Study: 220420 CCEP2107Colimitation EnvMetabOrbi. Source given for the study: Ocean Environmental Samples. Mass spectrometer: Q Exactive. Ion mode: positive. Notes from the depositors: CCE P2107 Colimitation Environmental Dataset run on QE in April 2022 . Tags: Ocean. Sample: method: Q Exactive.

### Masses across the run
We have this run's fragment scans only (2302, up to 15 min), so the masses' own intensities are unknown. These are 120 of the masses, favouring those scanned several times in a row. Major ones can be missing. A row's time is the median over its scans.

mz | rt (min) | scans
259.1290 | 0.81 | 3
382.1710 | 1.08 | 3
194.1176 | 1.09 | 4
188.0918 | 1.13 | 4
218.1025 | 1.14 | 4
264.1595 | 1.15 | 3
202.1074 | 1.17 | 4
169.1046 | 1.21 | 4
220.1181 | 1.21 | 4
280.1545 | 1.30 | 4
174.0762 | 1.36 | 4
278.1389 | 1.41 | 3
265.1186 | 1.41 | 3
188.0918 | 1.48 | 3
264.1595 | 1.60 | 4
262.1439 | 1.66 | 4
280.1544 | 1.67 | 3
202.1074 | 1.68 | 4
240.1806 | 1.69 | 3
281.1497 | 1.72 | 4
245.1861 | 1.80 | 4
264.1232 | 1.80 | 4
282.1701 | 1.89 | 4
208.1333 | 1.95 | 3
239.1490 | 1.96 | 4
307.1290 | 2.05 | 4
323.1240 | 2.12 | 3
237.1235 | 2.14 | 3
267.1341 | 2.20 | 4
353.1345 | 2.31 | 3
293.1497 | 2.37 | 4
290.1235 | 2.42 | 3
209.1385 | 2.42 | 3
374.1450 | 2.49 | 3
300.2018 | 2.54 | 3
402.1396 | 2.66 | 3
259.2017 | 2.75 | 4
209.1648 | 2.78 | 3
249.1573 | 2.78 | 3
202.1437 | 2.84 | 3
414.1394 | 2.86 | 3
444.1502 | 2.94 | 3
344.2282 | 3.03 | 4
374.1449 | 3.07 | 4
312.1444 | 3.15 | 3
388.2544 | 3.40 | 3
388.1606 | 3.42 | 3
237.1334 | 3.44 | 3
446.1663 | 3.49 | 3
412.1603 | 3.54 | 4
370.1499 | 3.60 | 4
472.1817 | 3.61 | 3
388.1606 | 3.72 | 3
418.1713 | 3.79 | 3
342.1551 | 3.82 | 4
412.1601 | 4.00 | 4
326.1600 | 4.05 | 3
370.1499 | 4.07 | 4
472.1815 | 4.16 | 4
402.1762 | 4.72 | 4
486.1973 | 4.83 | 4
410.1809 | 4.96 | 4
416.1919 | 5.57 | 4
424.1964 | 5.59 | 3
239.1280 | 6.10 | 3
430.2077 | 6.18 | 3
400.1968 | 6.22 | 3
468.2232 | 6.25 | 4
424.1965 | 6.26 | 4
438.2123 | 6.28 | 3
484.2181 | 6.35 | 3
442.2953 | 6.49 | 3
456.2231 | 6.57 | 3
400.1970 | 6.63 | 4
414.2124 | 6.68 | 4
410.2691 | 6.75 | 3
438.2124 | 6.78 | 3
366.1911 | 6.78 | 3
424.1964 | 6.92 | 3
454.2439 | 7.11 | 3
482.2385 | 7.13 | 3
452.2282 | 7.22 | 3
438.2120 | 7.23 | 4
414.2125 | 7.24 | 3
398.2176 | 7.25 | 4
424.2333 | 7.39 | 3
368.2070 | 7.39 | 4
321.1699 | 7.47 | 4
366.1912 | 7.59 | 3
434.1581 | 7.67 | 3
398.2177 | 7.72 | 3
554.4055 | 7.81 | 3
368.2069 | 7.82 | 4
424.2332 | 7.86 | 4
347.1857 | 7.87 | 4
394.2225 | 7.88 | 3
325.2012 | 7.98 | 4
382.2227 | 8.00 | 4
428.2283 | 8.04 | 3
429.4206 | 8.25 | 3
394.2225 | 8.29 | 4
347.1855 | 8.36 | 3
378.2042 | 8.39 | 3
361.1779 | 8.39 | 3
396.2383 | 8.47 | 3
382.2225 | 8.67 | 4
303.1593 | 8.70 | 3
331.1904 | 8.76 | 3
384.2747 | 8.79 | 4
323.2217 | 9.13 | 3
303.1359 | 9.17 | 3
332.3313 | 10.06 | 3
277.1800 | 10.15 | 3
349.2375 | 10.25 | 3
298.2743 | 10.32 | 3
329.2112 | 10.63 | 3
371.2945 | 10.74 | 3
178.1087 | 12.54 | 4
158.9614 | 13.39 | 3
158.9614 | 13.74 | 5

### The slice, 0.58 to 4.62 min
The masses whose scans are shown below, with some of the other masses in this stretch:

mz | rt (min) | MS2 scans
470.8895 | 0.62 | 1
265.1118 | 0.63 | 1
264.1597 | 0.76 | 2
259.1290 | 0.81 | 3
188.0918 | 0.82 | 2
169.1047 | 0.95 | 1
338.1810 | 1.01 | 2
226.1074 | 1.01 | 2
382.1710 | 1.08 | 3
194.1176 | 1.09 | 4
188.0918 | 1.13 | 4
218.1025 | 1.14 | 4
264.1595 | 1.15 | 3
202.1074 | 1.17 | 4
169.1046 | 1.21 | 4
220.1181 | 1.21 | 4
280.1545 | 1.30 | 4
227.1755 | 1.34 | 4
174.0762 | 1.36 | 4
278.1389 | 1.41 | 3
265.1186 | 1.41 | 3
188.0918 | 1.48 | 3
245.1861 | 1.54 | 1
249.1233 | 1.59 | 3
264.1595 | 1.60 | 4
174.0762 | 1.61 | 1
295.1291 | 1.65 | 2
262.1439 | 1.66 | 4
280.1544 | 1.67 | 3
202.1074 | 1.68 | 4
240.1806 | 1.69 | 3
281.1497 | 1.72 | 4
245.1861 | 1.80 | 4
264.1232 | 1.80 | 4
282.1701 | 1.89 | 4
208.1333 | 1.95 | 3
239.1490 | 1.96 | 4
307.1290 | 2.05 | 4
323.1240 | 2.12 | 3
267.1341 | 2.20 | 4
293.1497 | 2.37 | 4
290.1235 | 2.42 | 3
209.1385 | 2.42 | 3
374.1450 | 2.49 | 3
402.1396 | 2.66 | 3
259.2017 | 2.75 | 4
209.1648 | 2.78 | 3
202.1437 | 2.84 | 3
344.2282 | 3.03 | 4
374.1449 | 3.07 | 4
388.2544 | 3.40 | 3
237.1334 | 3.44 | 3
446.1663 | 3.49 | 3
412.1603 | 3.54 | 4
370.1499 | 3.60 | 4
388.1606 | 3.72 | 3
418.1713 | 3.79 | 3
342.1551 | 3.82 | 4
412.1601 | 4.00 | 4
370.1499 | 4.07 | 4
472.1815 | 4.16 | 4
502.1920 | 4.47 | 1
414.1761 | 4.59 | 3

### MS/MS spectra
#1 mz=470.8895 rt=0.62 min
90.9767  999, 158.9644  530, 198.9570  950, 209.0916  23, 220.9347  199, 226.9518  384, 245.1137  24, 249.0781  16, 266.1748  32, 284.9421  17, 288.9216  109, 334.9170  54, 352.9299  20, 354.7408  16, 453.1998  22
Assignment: Likely inorganic or metal-containing ion.

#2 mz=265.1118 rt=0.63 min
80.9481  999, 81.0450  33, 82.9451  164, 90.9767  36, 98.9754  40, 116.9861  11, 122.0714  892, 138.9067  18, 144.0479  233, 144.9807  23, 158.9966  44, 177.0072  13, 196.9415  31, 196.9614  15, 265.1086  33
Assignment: Composition C12H17N4OS+; not identified further. Much of the strong signal is not assigned to this ion.

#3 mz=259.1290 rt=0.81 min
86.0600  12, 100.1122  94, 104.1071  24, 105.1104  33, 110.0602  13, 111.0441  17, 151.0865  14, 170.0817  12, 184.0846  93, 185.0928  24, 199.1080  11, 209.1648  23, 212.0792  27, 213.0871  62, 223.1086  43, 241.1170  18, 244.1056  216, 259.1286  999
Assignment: Ion C11H19N2O5+, likely [M+H]+ of C11H18N2O5; structure open.
Structure candidates for C11H18N2O5 [M+H]+, most likely first: COC1=C(NC=C(O)CO)CC(O)(CO)CC1=N (in silico), p=0.07; aplysiapalythine C, CN=C1CC(O)(CO)CC(NCC(=O)O)=C1OC, p=0.04; other, p=0.89
Assigned peaks: 86.0600 C4H8NO+; 100.1122 C6H14N+; 104.1071 C5H14NO+; 110.0602 C6H8NO+; 111.0441 C6H7O2+; 151.0865 C8H11N2O+; 170.0817 C8H12NO3+ (C3H7NO2 lost); 184.0846 C8H12N2O3+•; 185.0928 C8H13N2O3+ (C3H6O2 lost); 199.1080 C9H15N2O3+ (C2H4O2 lost); 212.0792 C9H12N2O4+•; 213.0871 C9H13N2O4+ (C2H6O lost); 223.1086 C11H15N2O3+ (2 H2O lost); 244.1056 C10H16N2O5+•; 259.1286 precursor

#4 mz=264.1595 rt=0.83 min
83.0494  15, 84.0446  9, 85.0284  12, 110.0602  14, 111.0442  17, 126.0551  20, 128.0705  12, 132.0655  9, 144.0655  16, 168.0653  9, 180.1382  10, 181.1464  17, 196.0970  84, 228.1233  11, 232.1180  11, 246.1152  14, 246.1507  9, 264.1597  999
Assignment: Tentative composition C15H22NO3+.
Assigned peaks: 83.0494 C5H7O+; 84.0446 C4H6NO+; 85.0284 C4H5O2+; 110.0602 C6H8NO+; 111.0442 C6H7O2+; 126.0551 C6H8NO2+; 128.0705 C6H10NO2+; 132.0655 C5H10NO3+; 144.0655 C6H10NO3+; 168.0653 C8H10NO3+ (C7H12 lost); 180.1382 C11H18NO+ (C4H4O2 lost); 196.0970 C10H14NO3+ (C5H8 lost); 264.1597 precursor

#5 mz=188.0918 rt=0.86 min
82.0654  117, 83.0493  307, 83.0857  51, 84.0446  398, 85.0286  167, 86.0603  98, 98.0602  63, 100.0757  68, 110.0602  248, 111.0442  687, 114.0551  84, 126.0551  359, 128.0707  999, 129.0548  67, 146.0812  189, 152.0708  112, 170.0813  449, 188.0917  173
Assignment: Composition C8H14NO4+; not identified further. Likely class: Organooxygen compounds.
Assigned peaks: 82.0654 C5H8N+; 83.0493 C5H7O+; 83.0857 C6H11+; 84.0446 C4H6NO+; 85.0286 C4H5O2+; 86.0603 C4H8NO+; 98.0602 C5H8NO+ (C3H6O3 lost); 100.0757 C5H10NO+ (C3H4O3 lost); 110.0602 C6H8NO+ (C2H6O3 lost); 111.0442 C6H7O2+ (C2H7NO2 lost); 114.0551 C5H8NO2+ (C3H6O2 lost); 126.0551 C6H8NO2+ (C2H6O2 lost); 128.0707 C6H10NO2+ (C2H4O2 lost); 129.0548 C6H9O3+ (C2H5NO lost); 146.0812 C6H12NO3+ (C2H2O lost); 152.0708 C8H10NO2+ (2 H2O lost); 170.0813 C8H12NO3+ (H2O lost); 188.0917 precursor

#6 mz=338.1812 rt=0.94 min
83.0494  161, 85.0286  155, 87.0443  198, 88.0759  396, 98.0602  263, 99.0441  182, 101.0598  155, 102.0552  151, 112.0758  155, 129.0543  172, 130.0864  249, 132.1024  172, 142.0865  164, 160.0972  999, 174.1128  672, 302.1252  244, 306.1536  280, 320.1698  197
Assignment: Composition C14H28NO8+; not identified further.
Assigned peaks: 83.0494 C5H7O+; 85.0286 C4H5O2+; 87.0443 C4H7O2+; 88.0759 C4H10NO+; 98.0602 C5H8NO+; 99.0441 C5H7O2+; 101.0598 C5H9O2+; 102.0552 C4H8NO2+; 112.0758 C6H10NO+; 129.0543 C6H9O3+; 130.0864 C6H12NO2+; 132.1024 C6H14NO2+; 142.0865 C7H12NO2+; 160.0972 C7H14NO3+; 174.1128 C8H16NO3+; 320.1698 C14H26NO7+ (H2O lost)

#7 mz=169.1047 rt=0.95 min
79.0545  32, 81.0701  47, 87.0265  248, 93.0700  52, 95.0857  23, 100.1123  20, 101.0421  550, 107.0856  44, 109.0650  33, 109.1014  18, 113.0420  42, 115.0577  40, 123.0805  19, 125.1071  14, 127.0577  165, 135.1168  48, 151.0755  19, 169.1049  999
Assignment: Composition C10H17S+; not identified further.
Assigned peaks: 79.0545 C6H7+ (C4H10S lost); 81.0701 C6H9+ (C4H8S lost); 87.0265 C4H7S+ (C6H10 lost); 93.0700 C7H9+ (C3H8S lost); 95.0857 C7H11+ (C3H6S lost); 101.0421 C5H9S+ (C5H8 lost); 107.0856 C8H11+ (C2H6S lost); 113.0420 C6H9S+ (C4H8 lost); 115.0577 C6H11S+ (C4H6 lost); 127.0577 C7H11S+ (C3H6 lost); 135.1168 C10H15+ (H2S lost); 169.1049 precursor

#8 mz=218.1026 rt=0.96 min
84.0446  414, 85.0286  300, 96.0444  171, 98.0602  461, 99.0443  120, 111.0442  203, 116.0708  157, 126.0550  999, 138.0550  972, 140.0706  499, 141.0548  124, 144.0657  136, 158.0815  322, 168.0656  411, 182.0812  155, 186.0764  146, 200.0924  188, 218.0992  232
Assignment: Composition C9H16NO5+; not identified further.
Assigned peaks: 84.0446 C4H6NO+; 85.0286 C4H5O2+; 96.0444 C5H6NO+; 98.0602 C5H8NO+; 99.0443 C5H7O2+; 111.0442 C6H7O2+; 116.0708 C5H10NO2+; 126.0550 C6H8NO2+ (C3H8O3 lost); 138.0550 C7H8NO2+; 140.0706 C7H10NO2+ (C2H6O3 lost); 141.0548 C7H9O3+ (C2H7NO2 lost); 144.0657 C6H10NO3+ (C3H6O2 lost); 158.0815 C7H12NO3+ (C2H4O2 lost); 168.0656 C8H10NO3+; 182.0812 C9H12NO3+ (2 H2O lost); 186.0764 C8H12NO4+ (CH4O lost); 200.0924 C9H14NO4+ (H2O lost)

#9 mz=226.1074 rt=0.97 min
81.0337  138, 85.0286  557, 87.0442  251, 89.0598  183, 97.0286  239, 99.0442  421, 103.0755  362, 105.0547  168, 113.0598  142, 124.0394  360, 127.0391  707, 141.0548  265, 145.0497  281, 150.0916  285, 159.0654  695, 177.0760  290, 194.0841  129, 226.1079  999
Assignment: Formula C11H15NO4 ([M+H]+), rings plus double bonds: 5. No structure assigned.
Assigned peaks: 81.0337 C5H5O+; 85.0286 C4H5O2+; 87.0442 C4H7O2+; 89.0598 C4H9O2+; 97.0286 C5H5O2+; 99.0442 C5H7O2+; 103.0755 C5H11O2+; 105.0547 C4H9O3+; 113.0598 C6H9O2+; 124.0394 C6H6NO2+; 127.0391 C6H7O3+ (C5H9NO lost); 141.0548 C7H9O3+ (C4H7NO lost); 145.0497 C6H9O4+ (C5H7N lost); 150.0916 C9H12NO+ (C2H4O3 lost); 159.0654 C7H11O4+ (C4H5N lost); 226.1079 precursor

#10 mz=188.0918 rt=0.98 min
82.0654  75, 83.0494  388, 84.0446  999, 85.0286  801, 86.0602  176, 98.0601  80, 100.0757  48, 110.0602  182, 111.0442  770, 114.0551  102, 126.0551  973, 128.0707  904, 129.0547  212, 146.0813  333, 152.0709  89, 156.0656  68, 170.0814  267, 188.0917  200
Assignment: Composition C8H14NO4+; not identified further.
Assigned peaks: 82.0654 C5H8N+; 83.0494 C5H7O+; 84.0446 C4H6NO+; 85.0286 C4H5O2+; 86.0602 C4H8NO+; 98.0601 C5H8NO+ (C3H6O3 lost); 100.0757 C5H10NO+ (C3H4O3 lost); 110.0602 C6H8NO+ (C2H6O3 lost); 111.0442 C6H7O2+ (C2H7NO2 lost); 114.0551 C5H8NO2+ (C3H6O2 lost); 126.0551 C6H8NO2+ (C2H6O2 lost); 128.0707 C6H10NO2+ (C2H4O2 lost); 129.0547 C6H9O3+ (C2H5NO lost); 146.0813 C6H12NO3+ (C2H2O lost); 152.0709 C8H10NO2+ (2 H2O lost); 156.0656 C7H10NO3+ (CH4O lost); 170.0814 C8H12NO3+ (H2O lost); 188.0917 precursor

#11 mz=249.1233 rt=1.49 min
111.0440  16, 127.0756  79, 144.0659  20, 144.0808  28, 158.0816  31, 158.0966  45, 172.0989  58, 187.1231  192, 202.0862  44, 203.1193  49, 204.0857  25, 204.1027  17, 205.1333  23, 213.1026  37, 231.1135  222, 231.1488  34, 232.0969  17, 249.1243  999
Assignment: Composition C13H17N2O3+; not identified further.
Assigned peaks: 111.0440 C6H7O2+; 127.0756 C7H11O2+; 144.0659 C6H10NO3+; 144.0808 C10H10N+; 158.0816 C7H12NO3+ (C6H5N lost); 158.0966 C11H12N+ (C2H5NO3 lost); 172.0989 C11H12N2+•; 187.1231 C12H15N2+ (CH2O3 lost); 202.0862 C12H12NO2+ (CH5NO lost); 204.1027 C12H14NO2+ (CH3NO lost); 205.1333 C12H17N2O+ (CO2 lost); 213.1026 C13H13N2O+ (2 H2O lost); 231.1135 C13H15N2O2+ (H2O lost); 232.0969 C13H14NO3+ (NH3 lost); 249.1243 precursor

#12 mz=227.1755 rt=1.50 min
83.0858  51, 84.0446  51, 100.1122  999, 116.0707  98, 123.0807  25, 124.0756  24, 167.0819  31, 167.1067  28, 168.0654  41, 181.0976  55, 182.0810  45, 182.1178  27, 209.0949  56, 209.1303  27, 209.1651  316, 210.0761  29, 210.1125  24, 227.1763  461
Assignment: Composition C12H23N2O2+; not identified further.
Assigned peaks: 83.0858 C6H11+; 84.0446 C4H6NO+; 100.1122 C6H14N+; 116.0707 C5H10NO2+; 209.1651 C12H21N2O+ (H2O lost); 227.1763 precursor

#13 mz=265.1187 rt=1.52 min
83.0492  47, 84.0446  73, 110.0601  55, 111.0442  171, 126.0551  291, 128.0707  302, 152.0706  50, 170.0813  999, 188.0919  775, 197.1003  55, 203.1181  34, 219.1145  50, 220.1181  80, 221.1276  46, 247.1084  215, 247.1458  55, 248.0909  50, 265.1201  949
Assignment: Ion C13H17N2O4+, likely [M+H]+ of C13H16N2O4; structure open.
Assigned peaks: 83.0492 C5H7O+; 84.0446 C4H6NO+; 110.0601 C6H8NO+; 111.0442 C6H7O2+; 126.0551 C6H8NO2+; 128.0707 C6H10NO2+; 152.0706 C8H10NO2+; 170.0813 C8H12NO3+ (C5H5NO lost); 188.0919 C8H14NO4+ (C5H3N lost); 247.1084 C13H15N2O3+ (H2O lost); 265.1201 precursor

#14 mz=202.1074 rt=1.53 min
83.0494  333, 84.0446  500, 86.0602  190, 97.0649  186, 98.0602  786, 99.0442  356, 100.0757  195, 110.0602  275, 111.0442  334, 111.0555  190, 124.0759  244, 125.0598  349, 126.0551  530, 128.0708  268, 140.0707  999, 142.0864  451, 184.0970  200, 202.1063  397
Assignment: Composition C9H16NO4+; not identified further.
Assigned peaks: 83.0494 C5H7O+; 84.0446 C4H6NO+; 86.0602 C4H8NO+; 97.0649 C6H9O+; 98.0602 C5H8NO+; 99.0442 C5H7O2+; 100.0757 C5H10NO+; 110.0602 C6H8NO+ (C3H8O3 lost); 111.0442 C6H7O2+ (C3H9NO2 lost); 124.0759 C7H10NO+ (C2H6O3 lost); 125.0598 C7H9O2+ (C2H7NO2 lost); 126.0551 C6H8NO2+ (C3H8O2 lost); 128.0708 C6H10NO2+ (C3H6O2 lost); 140.0707 C7H10NO2+ (C2H6O2 lost); 142.0864 C7H12NO2+ (C2H4O2 lost); 184.0970 C9H14NO3+ (H2O lost); 202.1063 precursor

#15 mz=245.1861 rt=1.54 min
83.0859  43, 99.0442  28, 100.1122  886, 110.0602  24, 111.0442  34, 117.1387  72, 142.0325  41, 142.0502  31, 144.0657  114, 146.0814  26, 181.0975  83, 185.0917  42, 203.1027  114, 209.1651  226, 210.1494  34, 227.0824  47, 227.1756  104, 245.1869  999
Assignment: Ion C12H25N2O3+, likely [M+H]+ of C12H24N2O3; structure open.
Structure candidates for C12H24N2O3 [M+H]+, most likely first: 6-(6-aminohexylamino)-6-oxohexanoic acid, NCCCCCCNC(=O)CCCCC(=O)O (in silico), p=0.10; other, p=0.90
Assigned peaks: 83.0859 C6H11+; 100.1122 C6H14N+; 117.1387 C6H17N2+; 144.0657 C6H10NO3+; 209.1651 C12H21N2O+ (2 H2O lost); 227.1756 C12H23N2O2+ (H2O lost); 245.1869 precursor

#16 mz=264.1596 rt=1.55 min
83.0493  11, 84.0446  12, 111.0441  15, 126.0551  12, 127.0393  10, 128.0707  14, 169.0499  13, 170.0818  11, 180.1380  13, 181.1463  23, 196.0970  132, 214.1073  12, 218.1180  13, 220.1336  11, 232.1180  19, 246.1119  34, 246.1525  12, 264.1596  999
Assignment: Tentative composition C15H22NO3+.
Assigned peaks: 83.0493 C5H7O+; 84.0446 C4H6NO+; 111.0441 C6H7O2+; 126.0551 C6H8NO2+; 127.0393 C6H7O3+; 128.0707 C6H10NO2+; 170.0818 C8H12NO3+ (C7H10 lost); 180.1380 C11H18NO+ (C4H4O2 lost); 196.0970 C10H14NO3+ (C5H8 lost); 218.1180 C13H16NO2+ (C2H6O lost); 220.1336 C13H18NO2+ (C2H4O lost); 264.1596 precursor

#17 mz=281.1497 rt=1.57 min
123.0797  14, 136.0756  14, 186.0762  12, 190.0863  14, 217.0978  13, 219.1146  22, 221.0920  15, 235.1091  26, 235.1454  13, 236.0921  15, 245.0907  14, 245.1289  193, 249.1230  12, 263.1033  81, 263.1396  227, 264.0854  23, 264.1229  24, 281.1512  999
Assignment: Composition C14H21N2O4+; not identified further.
Structure candidates for C14H20N2O4 [M+H]+, most likely first: NCCCC(NC(Cc1ccccc1)C(=O)O)C(=O)O, p=0.15; 2,5-bis(propylamino)terephthalic acid, CCCNc1cc(C(=O)O)c(NCCC)cc1C(=O)O, p=0.09; other, p=0.76
Assigned peaks: 123.0797 C8H11O+; 136.0756 C8H10NO+; 186.0762 C8H12NO4+ (C6H9N lost); 190.0863 C11H12NO2+ (C3H9NO2 lost); 217.0978 C12H13N2O2+; 221.0920 C11H13N2O3+ (C3H8O lost); 236.0921 C12H14NO4+ (C2H7N lost); 245.1289 C14H17N2O2+ (2 H2O lost); 249.1230 C13H17N2O3+ (CH4O lost); 263.1396 C14H19N2O3+ (H2O lost); 264.1229 C14H18NO4+ (NH3 lost); 281.1512 precursor

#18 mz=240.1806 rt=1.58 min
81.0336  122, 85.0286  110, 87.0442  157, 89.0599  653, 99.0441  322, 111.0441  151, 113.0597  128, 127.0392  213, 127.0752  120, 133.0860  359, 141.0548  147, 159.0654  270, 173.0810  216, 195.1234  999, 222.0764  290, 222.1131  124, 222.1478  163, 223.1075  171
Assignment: Ion C10H26NO5+, likely [M+NH4]+ of C10H22O5; structure open.
Assigned peaks: 81.0336 C5H5O+; 85.0286 C4H5O2+; 87.0442 C4H7O2+; 89.0599 C4H9O2+; 99.0441 C5H7O2+; 111.0441 C6H7O2+; 113.0597 C6H9O2+; 127.0752 C7H11O2+; 195.1234 C8H19O5+ (C2H7N lost)

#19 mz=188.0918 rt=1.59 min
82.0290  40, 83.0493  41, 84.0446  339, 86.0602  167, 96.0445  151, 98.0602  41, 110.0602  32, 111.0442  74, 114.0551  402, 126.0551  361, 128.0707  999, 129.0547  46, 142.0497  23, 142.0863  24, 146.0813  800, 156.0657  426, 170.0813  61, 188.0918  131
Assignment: Composition C8H14NO4+; not identified further.
Assigned peaks: 82.0290 C4H4NO+; 83.0493 C5H7O+; 84.0446 C4H6NO+; 86.0602 C4H8NO+; 96.0445 C5H6NO+ (C3H8O3 lost); 98.0602 C5H8NO+ (C3H6O3 lost); 111.0442 C6H7O2+ (C2H7NO2 lost); 114.0551 C5H8NO2+ (C3H6O2 lost); 126.0551 C6H8NO2+ (C2H6O2 lost); 128.0707 C6H10NO2+ (C2H4O2 lost); 129.0547 C6H9O3+ (C2H5NO lost); 146.0813 C6H12NO3+ (C2H2O lost); 156.0657 C7H10NO3+ (CH4O lost); 170.0813 C8H12NO3+ (H2O lost); 188.0918 precursor

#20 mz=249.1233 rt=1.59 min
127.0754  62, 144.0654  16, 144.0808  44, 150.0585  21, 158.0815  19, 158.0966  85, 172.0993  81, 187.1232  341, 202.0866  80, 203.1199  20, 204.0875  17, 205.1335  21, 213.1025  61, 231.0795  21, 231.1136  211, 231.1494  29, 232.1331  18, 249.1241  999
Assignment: Composition C13H17N2O3+; not identified further.
Assigned peaks: 127.0754 C7H11O2+; 144.0654 C6H10NO3+; 144.0808 C10H10N+; 158.0815 C7H12NO3+ (C6H5N lost); 158.0966 C11H12N+ (C2H5NO3 lost); 172.0993 C11H12N2+•; 187.1232 C12H15N2+ (CH2O3 lost); 202.0866 C12H12NO2+ (CH5NO lost); 205.1335 C12H17N2O+ (CO2 lost); 213.1025 C13H13N2O+ (2 H2O lost); 231.1136 C13H15N2O2+ (H2O lost); 249.1241 precursor

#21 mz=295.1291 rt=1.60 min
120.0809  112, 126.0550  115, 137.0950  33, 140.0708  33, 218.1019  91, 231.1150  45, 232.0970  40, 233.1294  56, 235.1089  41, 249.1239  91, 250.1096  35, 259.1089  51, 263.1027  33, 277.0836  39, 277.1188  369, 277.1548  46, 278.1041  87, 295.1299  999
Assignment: Composition C14H19N2O5+; not identified further.
Assigned peaks: 120.0809 C8H10N+; 126.0550 C6H8NO2+; 140.0708 C7H10NO2+; 218.1019 C9H16NO5+ (C5H3N lost); 232.0970 C13H14NO3+ (CH5NO2 lost); 233.1294 C13H17N2O2+ (CH2O3 lost); 235.1089 C12H15N2O3+ (C2H4O2 lost); 249.1239 C13H17N2O3+ (CH2O2 lost); 259.1089 C14H15N2O3+ (2 H2O lost); 263.1027 C13H15N2O4+ (CH4O lost); 277.1188 C14H17N2O4+ (H2O lost); 295.1299 precursor

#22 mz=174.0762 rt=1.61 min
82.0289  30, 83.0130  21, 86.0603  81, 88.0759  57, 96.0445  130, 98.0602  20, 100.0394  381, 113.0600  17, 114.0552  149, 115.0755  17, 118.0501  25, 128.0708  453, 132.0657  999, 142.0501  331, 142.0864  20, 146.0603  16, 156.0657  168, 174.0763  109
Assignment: Ion C7H12NO4+, likely [M+H]+ of C7H11NO4; structure open.
Assigned peaks: 86.0603 C4H8NO+ (C3H4O3 lost); 88.0759 C4H10NO+ (C3H2O3 lost); 96.0445 C5H6NO+ (C2H6O3 lost); 100.0394 C4H6NO2+ (C3H6O2 lost); 114.0552 C5H8NO2+ (C2H4O2 lost); 128.0708 C6H10NO2+ (CH2O2 lost); 132.0657 C5H10NO3+ (C2H2O lost); 142.0501 C6H8NO3+ (CH4O lost); 156.0657 C7H10NO3+ (H2O lost); 174.0763 precursor

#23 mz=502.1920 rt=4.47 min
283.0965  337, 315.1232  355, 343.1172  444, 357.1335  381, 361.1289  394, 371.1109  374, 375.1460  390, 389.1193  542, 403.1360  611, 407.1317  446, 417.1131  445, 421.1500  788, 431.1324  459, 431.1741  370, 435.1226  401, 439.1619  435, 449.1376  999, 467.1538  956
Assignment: Composition C22H32NO12+; not identified further.

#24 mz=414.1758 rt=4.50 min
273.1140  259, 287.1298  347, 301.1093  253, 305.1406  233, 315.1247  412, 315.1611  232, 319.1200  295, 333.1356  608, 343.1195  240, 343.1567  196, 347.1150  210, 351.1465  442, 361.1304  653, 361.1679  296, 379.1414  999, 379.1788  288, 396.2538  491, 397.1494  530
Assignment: Composition C19H28NO9+; not identified further. A better scan would help confirm this.

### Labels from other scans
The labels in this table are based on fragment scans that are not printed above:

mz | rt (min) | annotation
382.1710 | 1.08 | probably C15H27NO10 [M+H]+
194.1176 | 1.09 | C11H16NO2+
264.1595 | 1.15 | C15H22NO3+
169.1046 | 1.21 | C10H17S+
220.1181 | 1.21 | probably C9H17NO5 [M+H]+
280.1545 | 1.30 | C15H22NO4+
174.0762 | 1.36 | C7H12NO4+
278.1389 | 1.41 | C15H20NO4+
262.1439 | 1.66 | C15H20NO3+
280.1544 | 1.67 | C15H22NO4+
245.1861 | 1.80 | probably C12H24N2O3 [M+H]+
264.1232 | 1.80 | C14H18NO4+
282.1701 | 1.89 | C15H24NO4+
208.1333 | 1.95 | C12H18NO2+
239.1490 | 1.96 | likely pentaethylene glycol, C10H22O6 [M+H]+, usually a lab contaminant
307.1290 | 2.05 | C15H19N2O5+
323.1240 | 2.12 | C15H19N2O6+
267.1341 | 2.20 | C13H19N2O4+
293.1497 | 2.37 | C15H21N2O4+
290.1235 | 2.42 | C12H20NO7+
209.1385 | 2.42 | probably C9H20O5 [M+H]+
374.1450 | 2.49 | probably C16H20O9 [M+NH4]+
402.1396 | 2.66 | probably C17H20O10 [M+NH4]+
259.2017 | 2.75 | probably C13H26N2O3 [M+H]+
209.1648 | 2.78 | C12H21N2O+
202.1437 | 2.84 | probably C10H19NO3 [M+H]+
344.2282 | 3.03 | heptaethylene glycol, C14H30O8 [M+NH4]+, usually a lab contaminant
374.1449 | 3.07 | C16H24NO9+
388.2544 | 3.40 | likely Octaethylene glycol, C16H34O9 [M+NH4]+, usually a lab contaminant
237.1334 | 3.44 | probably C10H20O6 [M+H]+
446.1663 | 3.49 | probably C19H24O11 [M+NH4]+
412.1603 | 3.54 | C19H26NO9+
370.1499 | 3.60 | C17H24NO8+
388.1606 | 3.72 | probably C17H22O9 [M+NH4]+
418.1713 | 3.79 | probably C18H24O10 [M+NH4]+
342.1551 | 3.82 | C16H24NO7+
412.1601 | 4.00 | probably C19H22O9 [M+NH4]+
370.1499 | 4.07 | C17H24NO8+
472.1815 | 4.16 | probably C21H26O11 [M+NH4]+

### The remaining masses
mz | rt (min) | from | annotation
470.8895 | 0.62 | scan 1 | probably an inorganic or metal-containing ion
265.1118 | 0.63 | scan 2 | probably C12H17N4OS+ (the spectrum may be mixed)
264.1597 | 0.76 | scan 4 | tentatively C15H22NO3+
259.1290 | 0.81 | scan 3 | probably C11H18N2O5 [M+H]+
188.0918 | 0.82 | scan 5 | C8H14NO4+
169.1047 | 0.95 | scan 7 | C10H17S+
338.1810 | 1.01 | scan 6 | C14H28NO8+
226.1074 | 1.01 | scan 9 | probably C11H15NO4 [M+H]+
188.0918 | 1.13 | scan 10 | C8H14NO4+
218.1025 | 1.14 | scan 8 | C9H16NO5+
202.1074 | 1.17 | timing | probably [M+H-H2O]+ of the molecule that gives 220.1181 (C9H17NO5)
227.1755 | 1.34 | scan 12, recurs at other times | C12H23N2O2+ (perhaps background, or a peak's tail)
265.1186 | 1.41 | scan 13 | probably C13H16N2O4 [M+H]+
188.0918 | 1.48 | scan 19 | C8H14NO4+
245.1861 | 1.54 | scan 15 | probably C12H24N2O3 [M+H]+
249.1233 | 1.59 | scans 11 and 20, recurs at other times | C13H17N2O3+ (perhaps background, or a peak's tail)
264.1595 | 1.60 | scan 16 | tentatively C15H22NO3+
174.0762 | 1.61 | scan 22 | probably C7H11NO4 [M+H]+
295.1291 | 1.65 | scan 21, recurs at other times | C14H19N2O5+ (perhaps background, or a peak's tail)
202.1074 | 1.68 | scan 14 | C9H16NO4+
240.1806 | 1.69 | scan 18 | probably C10H22O5 [M+NH4]+
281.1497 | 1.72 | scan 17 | C14H21N2O4+
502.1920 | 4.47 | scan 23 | probably C22H32NO12+
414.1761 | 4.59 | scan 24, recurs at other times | probably C19H28NO9+ (perhaps background, or a peak's tail)

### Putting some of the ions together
- At 1.21 min, 2 masses probably come from one molecule, C9H17NO5: 220.1181 [M+H]+ and 202.1074 [M+H-H2O]+.